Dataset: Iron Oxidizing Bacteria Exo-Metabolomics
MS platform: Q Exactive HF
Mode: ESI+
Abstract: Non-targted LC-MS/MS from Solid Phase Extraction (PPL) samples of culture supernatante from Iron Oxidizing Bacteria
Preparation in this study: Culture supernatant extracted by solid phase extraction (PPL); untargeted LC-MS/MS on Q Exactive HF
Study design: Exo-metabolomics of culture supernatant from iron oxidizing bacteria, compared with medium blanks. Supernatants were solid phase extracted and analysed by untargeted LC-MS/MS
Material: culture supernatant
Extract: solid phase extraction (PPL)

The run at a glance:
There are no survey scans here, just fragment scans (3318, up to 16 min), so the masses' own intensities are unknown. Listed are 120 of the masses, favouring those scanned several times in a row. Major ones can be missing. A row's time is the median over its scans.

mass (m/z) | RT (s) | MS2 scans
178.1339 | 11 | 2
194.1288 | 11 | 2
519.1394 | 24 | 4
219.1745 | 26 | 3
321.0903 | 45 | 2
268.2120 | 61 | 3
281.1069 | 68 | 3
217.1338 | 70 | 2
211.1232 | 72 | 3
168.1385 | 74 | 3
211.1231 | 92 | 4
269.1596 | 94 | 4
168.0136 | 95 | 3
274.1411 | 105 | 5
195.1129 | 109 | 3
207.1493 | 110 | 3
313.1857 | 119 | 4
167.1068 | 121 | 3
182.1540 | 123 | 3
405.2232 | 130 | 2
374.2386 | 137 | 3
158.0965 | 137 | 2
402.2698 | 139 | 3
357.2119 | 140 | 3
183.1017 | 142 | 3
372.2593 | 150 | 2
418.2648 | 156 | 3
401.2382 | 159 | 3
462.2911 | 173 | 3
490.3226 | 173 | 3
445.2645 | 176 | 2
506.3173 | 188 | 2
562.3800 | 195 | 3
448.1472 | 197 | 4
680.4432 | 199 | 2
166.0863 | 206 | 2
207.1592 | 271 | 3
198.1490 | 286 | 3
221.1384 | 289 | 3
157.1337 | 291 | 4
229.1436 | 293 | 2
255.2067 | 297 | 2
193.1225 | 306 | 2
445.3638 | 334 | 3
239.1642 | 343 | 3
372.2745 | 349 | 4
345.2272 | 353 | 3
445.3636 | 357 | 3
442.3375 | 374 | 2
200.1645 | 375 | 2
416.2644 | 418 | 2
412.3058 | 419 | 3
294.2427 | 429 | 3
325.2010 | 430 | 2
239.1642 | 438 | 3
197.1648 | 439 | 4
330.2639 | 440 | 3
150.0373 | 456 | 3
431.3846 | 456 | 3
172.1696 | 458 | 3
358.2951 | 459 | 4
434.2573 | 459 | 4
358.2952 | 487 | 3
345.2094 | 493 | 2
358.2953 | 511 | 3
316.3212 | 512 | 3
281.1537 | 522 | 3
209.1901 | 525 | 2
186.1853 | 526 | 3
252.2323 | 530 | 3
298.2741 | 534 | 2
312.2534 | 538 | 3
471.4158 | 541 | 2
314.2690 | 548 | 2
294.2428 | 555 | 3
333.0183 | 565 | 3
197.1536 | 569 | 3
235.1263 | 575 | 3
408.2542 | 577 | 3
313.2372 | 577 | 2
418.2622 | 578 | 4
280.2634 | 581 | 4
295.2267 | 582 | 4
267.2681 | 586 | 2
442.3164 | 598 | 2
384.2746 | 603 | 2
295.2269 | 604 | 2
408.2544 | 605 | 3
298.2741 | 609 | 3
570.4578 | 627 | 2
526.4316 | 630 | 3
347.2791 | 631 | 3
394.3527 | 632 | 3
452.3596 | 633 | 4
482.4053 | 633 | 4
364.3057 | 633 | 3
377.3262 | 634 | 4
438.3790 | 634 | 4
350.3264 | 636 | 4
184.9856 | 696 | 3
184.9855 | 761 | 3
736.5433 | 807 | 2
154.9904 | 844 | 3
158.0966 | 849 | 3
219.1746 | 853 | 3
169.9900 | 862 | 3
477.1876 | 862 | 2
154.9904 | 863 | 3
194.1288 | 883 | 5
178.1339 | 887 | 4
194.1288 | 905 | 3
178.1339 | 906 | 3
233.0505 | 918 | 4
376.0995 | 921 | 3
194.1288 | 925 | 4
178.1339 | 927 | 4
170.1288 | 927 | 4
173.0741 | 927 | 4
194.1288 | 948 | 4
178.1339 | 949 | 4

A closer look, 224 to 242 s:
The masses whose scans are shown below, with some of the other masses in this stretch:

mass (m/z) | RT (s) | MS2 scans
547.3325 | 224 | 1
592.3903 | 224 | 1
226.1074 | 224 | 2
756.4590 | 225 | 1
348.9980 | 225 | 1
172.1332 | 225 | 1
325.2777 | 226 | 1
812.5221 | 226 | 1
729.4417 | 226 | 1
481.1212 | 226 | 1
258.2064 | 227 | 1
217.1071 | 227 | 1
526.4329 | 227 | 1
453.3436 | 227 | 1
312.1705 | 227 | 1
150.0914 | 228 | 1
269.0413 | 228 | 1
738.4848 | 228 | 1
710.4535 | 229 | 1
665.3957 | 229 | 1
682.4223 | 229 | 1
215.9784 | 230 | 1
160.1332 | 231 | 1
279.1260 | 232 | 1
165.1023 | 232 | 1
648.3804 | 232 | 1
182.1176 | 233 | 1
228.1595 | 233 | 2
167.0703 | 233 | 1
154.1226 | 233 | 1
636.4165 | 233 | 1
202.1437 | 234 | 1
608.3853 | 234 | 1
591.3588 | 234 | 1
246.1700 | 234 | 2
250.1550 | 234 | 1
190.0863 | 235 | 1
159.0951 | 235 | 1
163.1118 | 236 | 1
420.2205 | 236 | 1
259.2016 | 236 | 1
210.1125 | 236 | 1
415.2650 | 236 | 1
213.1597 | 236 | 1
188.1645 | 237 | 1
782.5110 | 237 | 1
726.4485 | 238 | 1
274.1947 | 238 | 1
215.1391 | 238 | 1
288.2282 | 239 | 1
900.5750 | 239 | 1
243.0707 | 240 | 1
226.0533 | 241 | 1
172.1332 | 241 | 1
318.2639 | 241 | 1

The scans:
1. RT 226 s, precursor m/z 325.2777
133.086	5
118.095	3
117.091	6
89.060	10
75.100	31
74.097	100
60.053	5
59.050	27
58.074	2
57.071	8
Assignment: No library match. No confident formula. Small ions: 117.091 C6H13O2+, 89.060 C4H9O2+, 74.097 C4H12N+, 59.050 C3H7O+, 57.071 C4H9+.

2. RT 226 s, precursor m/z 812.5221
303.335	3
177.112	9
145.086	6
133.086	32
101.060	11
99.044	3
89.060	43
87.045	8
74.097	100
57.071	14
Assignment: Tentative composition C36H78NO18+. The call may need more than this one scan. Confidence 0.73.
Assigned peaks:
- m/z 57.071 C4H9+
- m/z 87.045 C4H7O2+
- m/z 89.060 C4H9O2+
- m/z 101.060 C5H9O2+
- m/z 133.086 C6H13O3+
- m/z 145.086 C7H13O3+
- m/z 177.112 C8H17O4+

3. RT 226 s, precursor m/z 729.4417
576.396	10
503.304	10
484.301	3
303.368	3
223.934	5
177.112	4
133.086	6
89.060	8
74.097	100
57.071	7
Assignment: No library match. No confident formula. Small ions: 89.060 C4H9O2+, 74.097 C4H12N+.

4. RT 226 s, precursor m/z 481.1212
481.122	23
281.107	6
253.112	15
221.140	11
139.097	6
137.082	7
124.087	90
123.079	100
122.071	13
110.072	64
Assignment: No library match. Candidate ion formulas, none certain: C20H25N4O6S2+, score 0.19. Small ions: 137.082 C6H9N4+, 124.087 C6H10N3+, 122.071 C6H8N3+, 110.072 C5H8N3+. Commonly read as 110.072 (histidine immonium), though other structures fit.

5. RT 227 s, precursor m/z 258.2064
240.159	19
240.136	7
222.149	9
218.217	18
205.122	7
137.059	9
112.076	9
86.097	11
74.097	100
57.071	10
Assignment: Tentative composition C14H28NO3+. Confidence 0.86.
Assigned peaks:
- m/z 57.071 C4H9+
- m/z 74.097 C4H12N+ (C10H16O3 lost)
- m/z 86.097 C5H12N+ (C9H16O3 lost)
- m/z 112.076 C6H10NO+ (C8H18O2 lost)
- m/z 137.059 C8H9O2+

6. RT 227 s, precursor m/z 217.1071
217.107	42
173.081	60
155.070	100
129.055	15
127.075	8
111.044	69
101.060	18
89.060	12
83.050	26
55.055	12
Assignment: The ion is C10H17O5+. Confidence 0.90.
Assigned peaks:
- m/z 55.055 C4H7+ (C6H10O5 lost)
- m/z 83.050 C5H7O+ (C5H10O4 lost)
- m/z 89.060 C4H9O2+ (C6H8O3 lost)
- m/z 101.060 C5H9O2+ (C5H8O3 lost)
- m/z 111.044 C6H7O2+ (C4H10O3 lost)
- m/z 127.075 C7H11O2+ (C3H6O3 lost)
- m/z 129.055 C6H9O3+ (C4H8O2 lost)
- m/z 155.070 C8H11O3+ (C2H6O2 lost)
- m/z 173.081 C8H13O4+ (C2H4O lost)
- m/z 217.107 C10H17O5+ precursor

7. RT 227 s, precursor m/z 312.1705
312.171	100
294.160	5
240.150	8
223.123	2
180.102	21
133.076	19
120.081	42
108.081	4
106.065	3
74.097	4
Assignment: The ion is C18H22N3O2+. Confidence 1.00. Class: Benzene and substituted derivatives.
Assigned peaks:
- m/z 74.097 C4H12N+
- m/z 106.065 C7H8N+
- m/z 108.081 C7H10N+
- m/z 120.081 C8H10N+ (C10H12N2O2 lost)
- m/z 133.076 C8H9N2+ (C10H13NO2 lost)
- m/z 180.102 C10H14NO2+ (C8H8N2 lost)
- m/z 223.123 C15H15N2+ (C3H7NO2 lost)
- m/z 240.150 C15H18N3+ (C3H4O2 lost)
- m/z 312.171 C18H22N3O2+ precursor

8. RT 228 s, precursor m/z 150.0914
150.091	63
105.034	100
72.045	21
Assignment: Tentatively N,N-dimethylbenzamide, CN(C)C(=O)c1ccccc1 (C9H11NO, [M+H]+). Confidence 0.52.
Ranked candidates for C9H11NO [M+H]+:
- N,N-dimethylbenzamide, CN(C)C(=O)c1ccccc1 (0.52)
- none of these (0.48)
Assigned peaks:
- m/z 72.045 C3H6NO+ (C6H6 lost)
- m/z 105.034 C7H5O+ (C2H7N lost)
- m/z 150.091 C9H12NO+ precursor

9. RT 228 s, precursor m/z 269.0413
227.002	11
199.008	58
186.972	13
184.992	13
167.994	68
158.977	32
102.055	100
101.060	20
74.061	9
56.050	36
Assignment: [M+H]+ of C11H12N2O2S2; a weak lead is 2-amino-4-(1,3-benzothiazol-2-ylsulfanyl)butanoic acid, NC(CCSc1nc2ccccc2s1)C(=O)O or something close to it. Confidence 0.51. Class: Benzothiazoles.
Ranked candidates for C11H12N2O2S2 [M+H]+:
- 2-amino-4-(1,3-benzothiazol-2-ylsulfanyl)butanoic acid, NC(CCSc1nc2ccccc2s1)C(=O)O (0.37)
- none of these (0.63)
Assigned peaks:
- m/z 56.050 C3H6N+
- m/z 74.061 C3H8NO+ (C8H5NOS2 lost)
- m/z 101.060 C5H9O2+ (C6H4N2S2 lost)
- m/z 102.055 C4H8NO2+ (C7H5NS2 lost)
- m/z 167.994 C7H6NS2+ (C4H7NO2 lost)

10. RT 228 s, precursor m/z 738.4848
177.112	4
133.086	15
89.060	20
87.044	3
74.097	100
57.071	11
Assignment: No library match. No confident formula. Small ions: 133.086 C6H13O3+, 89.060 C4H9O2+, 74.097 C4H12N+, 57.071 C4H9+. Commonly read as 89.060 (polyethylene glycol unit), though other structures fit.

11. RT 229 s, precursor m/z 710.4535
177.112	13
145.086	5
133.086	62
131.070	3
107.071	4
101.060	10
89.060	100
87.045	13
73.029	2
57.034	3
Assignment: C31H68NO16+; most likely C31H64O16 as [M+NH4]+. No structure assigned. Confidence 0.85. Class: Organooxygen compounds.
Ranked candidates for C31H64O16 [M+NH4]+:
- COCCOCCOCCOCCOCCOCCOCCOCCOCCOCCOCCOCCOCCOCCOCCO (0.15)
- OCCOCCOCCOCCOCCOCCOCCCOCCOCCOCCOCCOCCOCCOCCOCCO (in silico) (0.03)
- CC(COCCOCCOCCOCCOCCOCCOCCO)OCCOCCOCCOCCOCCOCCOCCO (in silico) (0.03)
- OCCOCCOCCOCCOCCOCCOCCOCCCOCCOCCOCCOCCOCCOCCOCCO (in silico) (0.03)
- none of these (0.76)
Assigned peaks:
- m/z 87.045 C4H7O2+
- m/z 89.060 C4H9O2+
- m/z 101.060 C5H9O2+
- m/z 133.086 C6H13O3+
- m/z 145.086 C7H13O3+
- m/z 177.112 C8H17O4+

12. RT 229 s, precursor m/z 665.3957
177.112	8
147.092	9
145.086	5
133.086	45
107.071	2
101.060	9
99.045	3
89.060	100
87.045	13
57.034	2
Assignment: Tentative composition C29H61O16+. Confidence 0.56.
Ranked candidates for C29H60O16 [M+H]+:
- OCCOCCOCCOCCOCCOCCOCCOCC(O)COCCOCCOCCOCCOCCOCCO (in silico) (0.05)
- OCCOCCOCCOCCOCCOCCOCCOCCOCCOCCOCCOCCOCCOCC(O)CO (in silico) (0.03)
- OCCOCCOCCOCCOCCOCCOCCOCOCCOCCOCCOCCOCCOCCOCCO (in silico) (0.03)
- none of these (0.89)
Assigned peaks:
- m/z 87.045 C4H7O2+
- m/z 89.060 C4H9O2+
- m/z 101.060 C5H9O2+
- m/z 133.086 C6H13O3+
- m/z 145.086 C7H13O3+
- m/z 177.112 C8H17O4+

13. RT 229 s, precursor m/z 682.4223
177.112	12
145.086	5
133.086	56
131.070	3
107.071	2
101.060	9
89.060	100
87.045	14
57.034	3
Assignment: C29H64NO16+; most likely C29H60O16 as [M+NH4]+. No structure assigned. Confidence 0.79.
Ranked candidates for C29H60O16 [M+NH4]+:
- OCCOCCOCCOCCOCCOCCOCCOCC(O)COCCOCCOCCOCCOCCOCCO (in silico) (0.09)
- COC(O)COCCOCCOCCOCCOCCOCCOCCOCCOCCOCCOCCOCCOCCO (0.05)
- OCCOCCOCCOCCOCCOCCOCC(O)CC(O)COCCOCCOCCOCCOCCOCCO (in silico) (0.03)
- none of these (0.83)
Assigned peaks:
- m/z 87.045 C4H7O2+
- m/z 89.060 C4H9O2+
- m/z 101.060 C5H9O2+
- m/z 133.086 C6H13O3+
- m/z 145.086 C7H13O3+
- m/z 177.112 C8H17O4+

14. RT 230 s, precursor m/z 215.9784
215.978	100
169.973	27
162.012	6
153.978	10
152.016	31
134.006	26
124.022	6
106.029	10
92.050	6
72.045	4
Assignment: Tentatively 2-Benzothiazolesulfonic acid, O=S(=O)(O)c1nc2ccccc2s1 (C7H5NO3S2, [M+H]+). Confidence 0.61. Class: Benzothiazoles.
Ranked candidates for C7H5NO3S2 [M+H]+:
- 2-Benzothiazolesulfonic acid, O=S(=O)(O)c1nc2ccccc2s1 (0.61)
- none of these (0.39)
Assigned peaks:
- m/z 92.050 C6H6N+ (CO3S2 lost)
- m/z 106.029 C6H4NO+ (CH2O2S2 lost)
- m/z 124.022 C6H6NS+ (CO3S lost)
- m/z 134.006 C7H4NS+ (H2O3S lost)
- m/z 152.016 C7H6NOS+ (O2S lost)
- m/z 153.978 C6H4NS2+ (CH2O3 lost)
- m/z 169.973 C6H4NOS2+ (CH2O2 lost)
- m/z 215.978 C7H6NO3S2+ precursor

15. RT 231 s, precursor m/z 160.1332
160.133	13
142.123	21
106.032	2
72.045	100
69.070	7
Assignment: The ion is C8H18NO2+. Confidence 1.00.
Assigned peaks:
- m/z 69.070 C5H9+ (C3H9NO2 lost)
- m/z 72.045 C3H6NO+ (C5H12O lost)
- m/z 142.123 C8H16NO+ (H2O lost)
- m/z 160.133 C8H18NO2+ precursor

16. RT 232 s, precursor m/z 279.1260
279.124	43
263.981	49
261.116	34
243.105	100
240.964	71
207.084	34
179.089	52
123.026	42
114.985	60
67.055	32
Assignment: C12H23O5S+; most likely C12H22O5S as [M+H]+. No structure assigned. Confidence 0.84.
Assigned peaks:
- m/z 67.055 C5H7+
- m/z 114.985 C4H3O2S+
- m/z 123.026 C7H7S+
- m/z 179.089 C11H15S+
- m/z 207.084 C12H15OS+
- m/z 243.105 C12H19O3S+ (2 H2O lost)
- m/z 261.116 C12H21O4S+ (H2O lost)
- m/z 279.124 C12H23O5S+ precursor

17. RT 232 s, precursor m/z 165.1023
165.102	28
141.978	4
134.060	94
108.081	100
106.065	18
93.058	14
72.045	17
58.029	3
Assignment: C9H13N2O+; most likely C9H12N2O as [M+H]+. No structure assigned. Confidence 0.96.
Ranked candidates for C9H12N2O [M+H]+:
- 1,3-dimethyl-1-phenylurea, CNC(=O)N(C)c1ccccc1 (0.24)
- none of these (0.76)
Assigned peaks:
- m/z 72.045 C3H6NO+ (C6H7N lost)
- m/z 93.058 C6H7N+•
- m/z 106.065 C7H8N+ (C2H5NO lost)
- m/z 108.081 C7H10N+ (C2H3NO lost)
- m/z 134.060 C8H8NO+ (CH5N lost)
- m/z 165.102 C9H13N2O+ precursor

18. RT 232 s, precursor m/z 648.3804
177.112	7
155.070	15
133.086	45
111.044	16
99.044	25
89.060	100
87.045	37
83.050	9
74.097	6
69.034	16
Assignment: C28H58NO15+; most likely C28H54O15 as [M+NH4]+. No structure assigned. Confidence 0.95.
Ranked candidates for C28H54O15 [M+NH4]+:
- OCCOCCOCCOCCOCCOCCOC1COC2C(OCCOCCOCCOCCOCCO)COC12 (in silico) (0.14)
- none of these (0.86)
Assigned peaks:
- m/z 69.034 C4H5O+
- m/z 83.050 C5H7O+
- m/z 87.045 C4H7O2+
- m/z 89.060 C4H9O2+
- m/z 99.044 C5H7O2+
- m/z 111.044 C6H7O2+
- m/z 133.086 C6H13O3+
- m/z 155.070 C8H11O3+
- m/z 177.112 C8H17O4+

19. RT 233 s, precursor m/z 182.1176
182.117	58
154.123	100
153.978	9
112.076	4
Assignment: The ion is C10H16NO2+. Confidence 0.99.
Ranked candidates for C10H17NO3 [M+H-H2O]+:
- 5-oxo-5-piperidin-1-ylpentanoic acid, O=C(O)CCCC(=O)N1CCCCC1 (in silico) (0.11)
- none of these (0.89)
Assigned peaks:
- m/z 154.123 C9H16NO+ (CO lost)
- m/z 182.117 C10H16NO2+ precursor

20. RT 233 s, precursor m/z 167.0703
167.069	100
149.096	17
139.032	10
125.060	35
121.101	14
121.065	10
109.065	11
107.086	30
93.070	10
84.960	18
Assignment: C9H11O3+; most likely C9H10O3 as [M+H]+. No structure assigned. Confidence 0.72.
Assigned peaks:
- m/z 93.070 C7H9+ (C2H2O3 lost)
- m/z 109.065 C7H9O+ (C2H2O2 lost)
- m/z 121.065 C8H9O+ (CH2O2 lost)
- m/z 125.060 C7H9O2+ (C2H2O lost)
- m/z 167.069 C9H11O3+ precursor

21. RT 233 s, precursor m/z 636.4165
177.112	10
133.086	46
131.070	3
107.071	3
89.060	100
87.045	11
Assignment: C28H62NO14+; most likely C28H58O14 as [M+NH4]+. No structure assigned. Confidence 0.94. Class: Organooxygen compounds.
Ranked candidates for C28H58O14 [M+NH4]+:
- CCOCCOCCOCCOCCOCCOCCOCCOCCOCCOCCOCCOCCOCCO (0.19)
- OCCOCCOCCOCCOCCOCCOCCCCOCCOCCOCCOCCOCCOCCO (in silico) (0.13)
- none of these (0.68)
Assigned peaks:
- m/z 87.045 C4H7O2+
- m/z 89.060 C4H9O2+
- m/z 133.086 C6H13O3+
- m/z 177.112 C8H17O4+

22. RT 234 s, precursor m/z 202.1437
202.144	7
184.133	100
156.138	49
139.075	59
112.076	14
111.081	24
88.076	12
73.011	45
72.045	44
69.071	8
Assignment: C10H20NO3+; most likely C10H19NO3 as [M+H]+. No structure assigned. Confidence 0.86.
Ranked candidates for C10H19NO3 [M+H]+:
- 8-(dimethylamino)-8-oxooctanoic acid, CN(C)C(=O)CCCCCCC(=O)O (in silico) (0.19)
- none of these (0.81)
Assigned peaks:
- m/z 69.071 C5H9+ (C5H11NO3 lost)
- m/z 72.045 C3H6NO+ (C7H14O2 lost)
- m/z 88.076 C4H10NO+ (C6H10O2 lost)
- m/z 111.081 C7H11O+ (C3H9NO2 lost)
- m/z 112.076 C6H10NO+ (C4H10O2 lost)
- m/z 139.075 C8H11O2+
- m/z 156.138 C9H18NO+ (CH2O2 lost)
- m/z 184.133 C10H18NO2+ (H2O lost)
- m/z 202.144 C10H20NO3+ precursor

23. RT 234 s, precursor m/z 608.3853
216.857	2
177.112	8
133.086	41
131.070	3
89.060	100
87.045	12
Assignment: Tentative: HO-PEG13-OH (C26H54O14, [M+NH4]+), OCCOCCOCCOCCOCCOCCOCCOCCOCCOCCOCCOCCOCCO, or a close isomer.
Assigned peaks:
- m/z 87.045 C4H7O2+
- m/z 89.060 C4H9O2+
- m/z 133.086 C6H13O3+
- m/z 177.112 C8H17O4+

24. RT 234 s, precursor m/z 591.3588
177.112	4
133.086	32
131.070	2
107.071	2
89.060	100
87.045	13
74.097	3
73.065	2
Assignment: Comes out with scan 23, and the two masses fit one molecule, C26H54O14, as [M+NH4]+ there and [M+H]+ here. [M+H]+ of C26H54O14. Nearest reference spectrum HO-PEG13-OH, OCCOCCOCCOCCOCCOCCOCCOCCOCCOCCOCCOCCOCCO; the fit is partial, so an isomer is as likely.
Assigned peaks:
- m/z 87.045 C4H7O2+
- m/z 89.060 C4H9O2+
- m/z 131.070 C6H11O3+
- m/z 133.086 C6H13O3+
- m/z 177.112 C8H17O4+

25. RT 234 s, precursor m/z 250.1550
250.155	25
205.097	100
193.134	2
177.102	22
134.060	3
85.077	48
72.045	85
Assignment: The ion is C13H20N3O2+. Confidence 0.98.
Assigned peaks:
- m/z 72.045 C3H6NO+ (C10H14N2O lost)
- m/z 85.077 C4H9N2+ (C9H11NO2 lost)
- m/z 177.102 C10H13N2O+ (C3H7NO lost)
- m/z 205.097 C11H13N2O2+ (C2H7N lost)
- m/z 250.155 C13H20N3O2+ precursor

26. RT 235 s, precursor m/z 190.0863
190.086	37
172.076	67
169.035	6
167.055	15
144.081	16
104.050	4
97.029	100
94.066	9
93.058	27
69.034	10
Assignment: C11H12NO2+; most likely C11H11NO2 as [M+H]+. No structure assigned. Confidence 0.91.
Ranked candidates for C11H11NO2 [M+H]+:
- 4-(anilinomethyl)-2H-furan-5-one, O=C1OCC=C1CNc1ccccc1 (0.10)
- none of these (0.90)
Assigned peaks:
- m/z 69.034 C4H5O+ (C7H7NO lost)
- m/z 93.058 C6H7N+•
- m/z 94.066 C6H8N+ (C5H4O2 lost)
- m/z 97.029 C5H5O2+ (C6H7N lost)
- m/z 144.081 C10H10N+ (CH2O2 lost)
- m/z 172.076 C11H10NO+ (H2O lost)
- m/z 190.086 C11H12NO2+ precursor

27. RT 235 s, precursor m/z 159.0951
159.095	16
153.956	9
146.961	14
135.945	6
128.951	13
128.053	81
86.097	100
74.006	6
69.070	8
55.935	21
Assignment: C7H15N2S+; most likely C7H14N2S as [M+H]+. No structure assigned. Confidence 0.99.
Ranked candidates for C7H14N2S [M+H]+:
- N-methylpiperidine-1-carbothioamide, CNC(=S)N1CCCCC1 (0.46)
- none of these (0.54)
Assigned peaks:
- m/z 69.070 C5H9+ (C2H6N2S lost)
- m/z 74.006 C2H4NS+ (C5H11N lost)
- m/z 86.097 C5H12N+ (C2H3NS lost)
- m/z 128.053 C6H10NS+ (CH5N lost)
- m/z 159.095 C7H15N2S+ precursor

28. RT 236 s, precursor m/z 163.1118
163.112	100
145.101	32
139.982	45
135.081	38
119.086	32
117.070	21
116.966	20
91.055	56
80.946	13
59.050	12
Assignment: C11H15O+; most likely C11H14O as [M+H]+. No structure assigned. Confidence 0.75.
Assigned peaks:
- m/z 59.050 C3H7O+ (C8H8 lost)
- m/z 91.055 C7H7+ (C4H8O lost)
- m/z 117.070 C9H9+ (C2H6O lost)
- m/z 119.086 C9H11+ (C2H4O lost)
- m/z 135.081 C9H11O+ (C2H4 lost)
- m/z 145.101 C11H13+ (H2O lost)
- m/z 163.112 C11H15O+ precursor

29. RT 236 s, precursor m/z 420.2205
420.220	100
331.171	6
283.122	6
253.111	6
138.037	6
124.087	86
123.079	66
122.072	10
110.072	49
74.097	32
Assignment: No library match. No confident formula. Small ions: 124.087 C6H10N3+, 122.072 C6H8N3+, 110.072 C5H8N3+, 74.097 C4H12N+. Commonly read as 110.072 (histidine immonium), though other structures fit.

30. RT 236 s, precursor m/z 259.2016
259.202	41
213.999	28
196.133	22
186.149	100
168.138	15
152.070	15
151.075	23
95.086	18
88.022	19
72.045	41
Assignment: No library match. No confident formula. Losses from the precursor: C3H9NO2 to 168.138. Small ions: 95.086 C7H11+, 72.045 C3H6NO+.

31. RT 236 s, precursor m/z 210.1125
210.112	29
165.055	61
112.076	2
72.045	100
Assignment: Tentatively 3,4-dimethoxy-N,N-dimethylbenzamide, COc1ccc(C(=O)N(C)C)cc1OC (C11H15NO3, [M+H]+). Confidence 0.53.
Ranked candidates for C11H15NO3 [M+H]+:
- 3,4-dimethoxy-N,N-dimethylbenzamide, COc1ccc(C(=O)N(C)C)cc1OC (0.53)
- none of these (0.47)
Assigned peaks:
- m/z 72.045 C3H6NO+ (C8H10O2 lost)
- m/z 165.055 C9H9O3+ (C2H7N lost)
- m/z 210.112 C11H16NO3+ precursor

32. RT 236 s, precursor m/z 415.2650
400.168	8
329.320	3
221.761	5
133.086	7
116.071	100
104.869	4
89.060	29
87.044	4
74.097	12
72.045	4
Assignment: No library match. Candidate ion formulas, none certain: C17H39N2O9+, score 0.09. Small ions: 116.071 C5H10NO2+, 89.060 C4H9O2+, 74.097 C4H12N+. Commonly read as 89.060 (polyethylene glycol unit), though other structures fit.

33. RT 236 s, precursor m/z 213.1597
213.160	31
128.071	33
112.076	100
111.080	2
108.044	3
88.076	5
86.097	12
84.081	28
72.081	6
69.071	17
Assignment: C11H21N2O2+; most likely C11H20N2O2 as [M+H]+. No structure assigned. Confidence 0.84.
Assigned peaks:
- m/z 69.071 C5H9+ (C6H12N2O2 lost)
- m/z 72.081 C4H10N+ (C7H11NO2 lost)
- m/z 84.081 C5H10N+ (C6H11NO2 lost)
- m/z 86.097 C5H12N+ (C6H9NO2 lost)
- m/z 88.076 C4H10NO+ (C7H11NO lost)
- m/z 112.076 C6H10NO+ (C5H11NO lost)
- m/z 128.071 C6H10NO2+ (C5H11N lost)
- m/z 213.160 C11H21N2O2+ precursor

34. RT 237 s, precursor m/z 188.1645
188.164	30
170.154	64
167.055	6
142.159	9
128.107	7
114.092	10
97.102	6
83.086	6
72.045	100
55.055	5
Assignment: C10H22NO2+; most likely C10H21NO2 as [M+H]+. No structure assigned. Confidence 0.96.
Assigned peaks:
- m/z 55.055 C4H7+ (C6H15NO2 lost)
- m/z 72.045 C3H6NO+ (C7H16O lost)
- m/z 83.086 C6H11+ (C4H11NO2 lost)
- m/z 97.102 C7H13+ (C3H9NO2 lost)
- m/z 114.092 C6H12NO+ (C4H10O lost)
- m/z 128.107 C7H14NO+ (C3H8O lost)
- m/z 142.159 C9H20N+ (CH2O2 lost)
- m/z 170.154 C10H20NO+ (H2O lost)
- m/z 188.164 C10H22NO2+ precursor

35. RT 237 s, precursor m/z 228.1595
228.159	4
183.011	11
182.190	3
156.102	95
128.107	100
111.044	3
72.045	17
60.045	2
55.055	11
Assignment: C12H22NO3+; most likely C12H21NO3 as [M+H]+. No structure assigned. Confidence 0.86.
Assigned peaks:
- m/z 55.055 C4H7+ (C8H15NO3 lost)
- m/z 72.045 C3H6NO+ (C9H16O2 lost)
- m/z 128.107 C7H14NO+ (C5H8O2 lost)
- m/z 156.102 C8H14NO2+ (C4H8O lost)
- m/z 228.159 C12H22NO3+ precursor

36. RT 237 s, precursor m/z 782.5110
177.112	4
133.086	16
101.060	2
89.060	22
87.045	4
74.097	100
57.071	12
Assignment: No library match. No confident formula. Small ions: 133.086 C6H13O3+, 89.060 C4H9O2+, 74.097 C4H12N+, 57.071 C4H9+. Commonly read as 133.086 (polyethylene glycol unit), 89.060 (polyethylene glycol unit), though other structures fit.

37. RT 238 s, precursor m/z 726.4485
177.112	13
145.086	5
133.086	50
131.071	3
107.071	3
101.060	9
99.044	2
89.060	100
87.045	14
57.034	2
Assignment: C31H68NO17+; most likely C31H64O17 as [M+NH4]+. No structure assigned. Confidence 0.81. Class: Glycerolipids.
Ranked candidates for C31H64O17 [M+NH4]+:
- OCCOCCOCCOCCOCCOCCOCCOCC(O)COCCOCCOCCOCCOCCOCCOCCO (in silico) (0.07)
- OCCOCCOCCOCCOCCOCCOCCOCCOCC(O)COCCOCCOCCOCCOCCOCCO (in silico) (0.03)
- none of these (0.90)
Assigned peaks:
- m/z 87.045 C4H7O2+
- m/z 89.060 C4H9O2+
- m/z 101.060 C5H9O2+
- m/z 133.086 C6H13O3+
- m/z 145.086 C7H13O3+
- m/z 177.112 C8H17O4+

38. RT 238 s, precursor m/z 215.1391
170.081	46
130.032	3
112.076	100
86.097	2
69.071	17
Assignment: C10H19N2O3+; most likely C10H18N2O3 as [M+H]+. No structure assigned. Confidence 0.80.
Assigned peaks:
- m/z 69.071 C5H9+ (C5H10N2O3 lost)
- m/z 112.076 C6H10NO+ (C4H9NO2 lost)
- m/z 170.081 C8H12NO3+ (C2H7N lost)

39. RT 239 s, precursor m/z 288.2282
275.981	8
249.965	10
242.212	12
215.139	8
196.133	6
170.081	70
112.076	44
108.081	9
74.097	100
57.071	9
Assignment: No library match. No confident formula. Small ions: 112.076 C6H10NO+, 74.097 C4H12N+, 57.071 C4H9+.

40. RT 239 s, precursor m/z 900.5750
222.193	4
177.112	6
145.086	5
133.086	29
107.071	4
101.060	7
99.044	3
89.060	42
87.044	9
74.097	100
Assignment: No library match. No confident formula. Small ions: 133.086 C6H13O3+, 101.060 C5H9O2+, 89.060 C4H9O2+, 87.044 C4H7O2+, 74.097 C4H12N+. Commonly read as 133.086 (polyethylene glycol unit), 89.060 (polyethylene glycol unit), though other structures fit.

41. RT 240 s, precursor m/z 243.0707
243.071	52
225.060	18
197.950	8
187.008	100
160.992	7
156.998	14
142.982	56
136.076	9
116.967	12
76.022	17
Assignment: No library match. No confident formula. Losses from the precursor: H2O to 225.060, C4H8 to 187.008.

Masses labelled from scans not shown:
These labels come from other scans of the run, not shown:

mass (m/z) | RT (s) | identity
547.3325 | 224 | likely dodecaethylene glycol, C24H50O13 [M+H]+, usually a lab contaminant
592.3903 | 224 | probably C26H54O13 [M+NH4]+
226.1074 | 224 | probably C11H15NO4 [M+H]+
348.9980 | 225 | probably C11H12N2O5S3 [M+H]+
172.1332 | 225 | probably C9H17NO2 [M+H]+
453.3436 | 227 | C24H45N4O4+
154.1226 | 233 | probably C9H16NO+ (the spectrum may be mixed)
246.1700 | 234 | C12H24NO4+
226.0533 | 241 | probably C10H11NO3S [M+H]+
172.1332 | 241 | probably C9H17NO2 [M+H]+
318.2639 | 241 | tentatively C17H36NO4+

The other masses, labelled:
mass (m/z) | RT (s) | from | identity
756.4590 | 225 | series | likely a PEG-type polymer or detergent, in a series 44.026 Da apart in neutral mass
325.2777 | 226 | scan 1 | unknown
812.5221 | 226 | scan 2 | tentatively C36H78NO18+, in a PEG-type series, so probably a contaminant
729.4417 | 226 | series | likely a PEG-type polymer or detergent, in a series 44.026 Da apart in neutral mass
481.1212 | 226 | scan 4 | unknown
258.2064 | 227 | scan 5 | tentatively C14H28NO3+
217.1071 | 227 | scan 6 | C10H17O5+
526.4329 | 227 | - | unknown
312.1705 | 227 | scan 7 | C18H22N3O2+
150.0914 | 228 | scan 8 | tentatively N,N-dimethylbenzamide, C9H11NO [M+H]+
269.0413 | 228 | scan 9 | tentatively 2-amino-4-(1,3-benzothiazol-2-ylsulfanyl)butanoic acid or an isomer, C11H12N2O2S2 [M+H]+
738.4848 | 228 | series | likely a PEG-type polymer or detergent, in a series 44.026 Da apart in neutral mass
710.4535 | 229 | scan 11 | probably C31H64O16 [M+NH4]+, in a PEG-type series, so probably a contaminant
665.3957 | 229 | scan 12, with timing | probably [M+H]+ of the molecule that gives 682.4223 (C29H60O16)
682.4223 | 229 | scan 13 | probably C29H60O16 [M+NH4]+
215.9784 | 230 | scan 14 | tentatively 2-Benzothiazolesulfonic acid, C7H5NO3S2 [M+H]+, usually a lab contaminant
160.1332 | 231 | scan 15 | C8H18NO2+
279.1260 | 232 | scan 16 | probably C12H22O5S [M+H]+
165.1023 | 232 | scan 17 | probably C9H12N2O [M+H]+
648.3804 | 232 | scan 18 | probably C28H54O15 [M+NH4]+, in a PEG-type series, so probably a contaminant
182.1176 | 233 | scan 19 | C10H16NO2+
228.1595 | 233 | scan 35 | probably C12H21NO3 [M+H]+
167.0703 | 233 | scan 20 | probably C9H10O3 [M+H]+
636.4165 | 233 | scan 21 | probably C28H58O14 [M+NH4]+
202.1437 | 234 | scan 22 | probably C10H19NO3 [M+H]+
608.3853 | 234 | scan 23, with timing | probably [M+NH4]+ of the molecule that gives 591.3588 (tentatively HO-PEG13-OH or an isomer), usually a lab contaminant
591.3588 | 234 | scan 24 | tentatively HO-PEG13-OH or an isomer, C26H54O14 [M+H]+, usually a lab contaminant
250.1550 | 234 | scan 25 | C13H20N3O2+
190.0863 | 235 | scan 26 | probably C11H11NO2 [M+H]+
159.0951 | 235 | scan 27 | probably C7H14N2S [M+H]+
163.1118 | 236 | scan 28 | probably C11H14O [M+H]+
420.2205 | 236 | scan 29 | unknown
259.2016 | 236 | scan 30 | unknown
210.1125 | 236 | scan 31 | tentatively 3,4-dimethoxy-N,N-dimethylbenzamide, C11H15NO3 [M+H]+
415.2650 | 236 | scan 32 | unknown
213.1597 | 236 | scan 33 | probably C11H20N2O2 [M+H]+
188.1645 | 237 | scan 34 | probably C10H21NO2 [M+H]+
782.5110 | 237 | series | likely a PEG-type polymer or detergent, in a series 44.026 Da apart in neutral mass
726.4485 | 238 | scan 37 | probably C31H64O17 [M+NH4]+
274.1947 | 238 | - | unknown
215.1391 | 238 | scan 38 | probably C10H18N2O3 [M+H]+
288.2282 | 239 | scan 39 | unknown
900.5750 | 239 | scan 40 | unknown
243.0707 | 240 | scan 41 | unknown

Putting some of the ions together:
- At 229 s, 2 masses probably come from one molecule, C29H60O16: 682.4223 [M+NH4]+ and 665.3957 [M+H]+.
- At 234 s, 2 masses probably come from one molecule, tentatively HO-PEG13-OH or an isomer (C26H54O14), usually a lab contaminant: 591.3588 [M+H]+ and 608.3853 [M+NH4]+.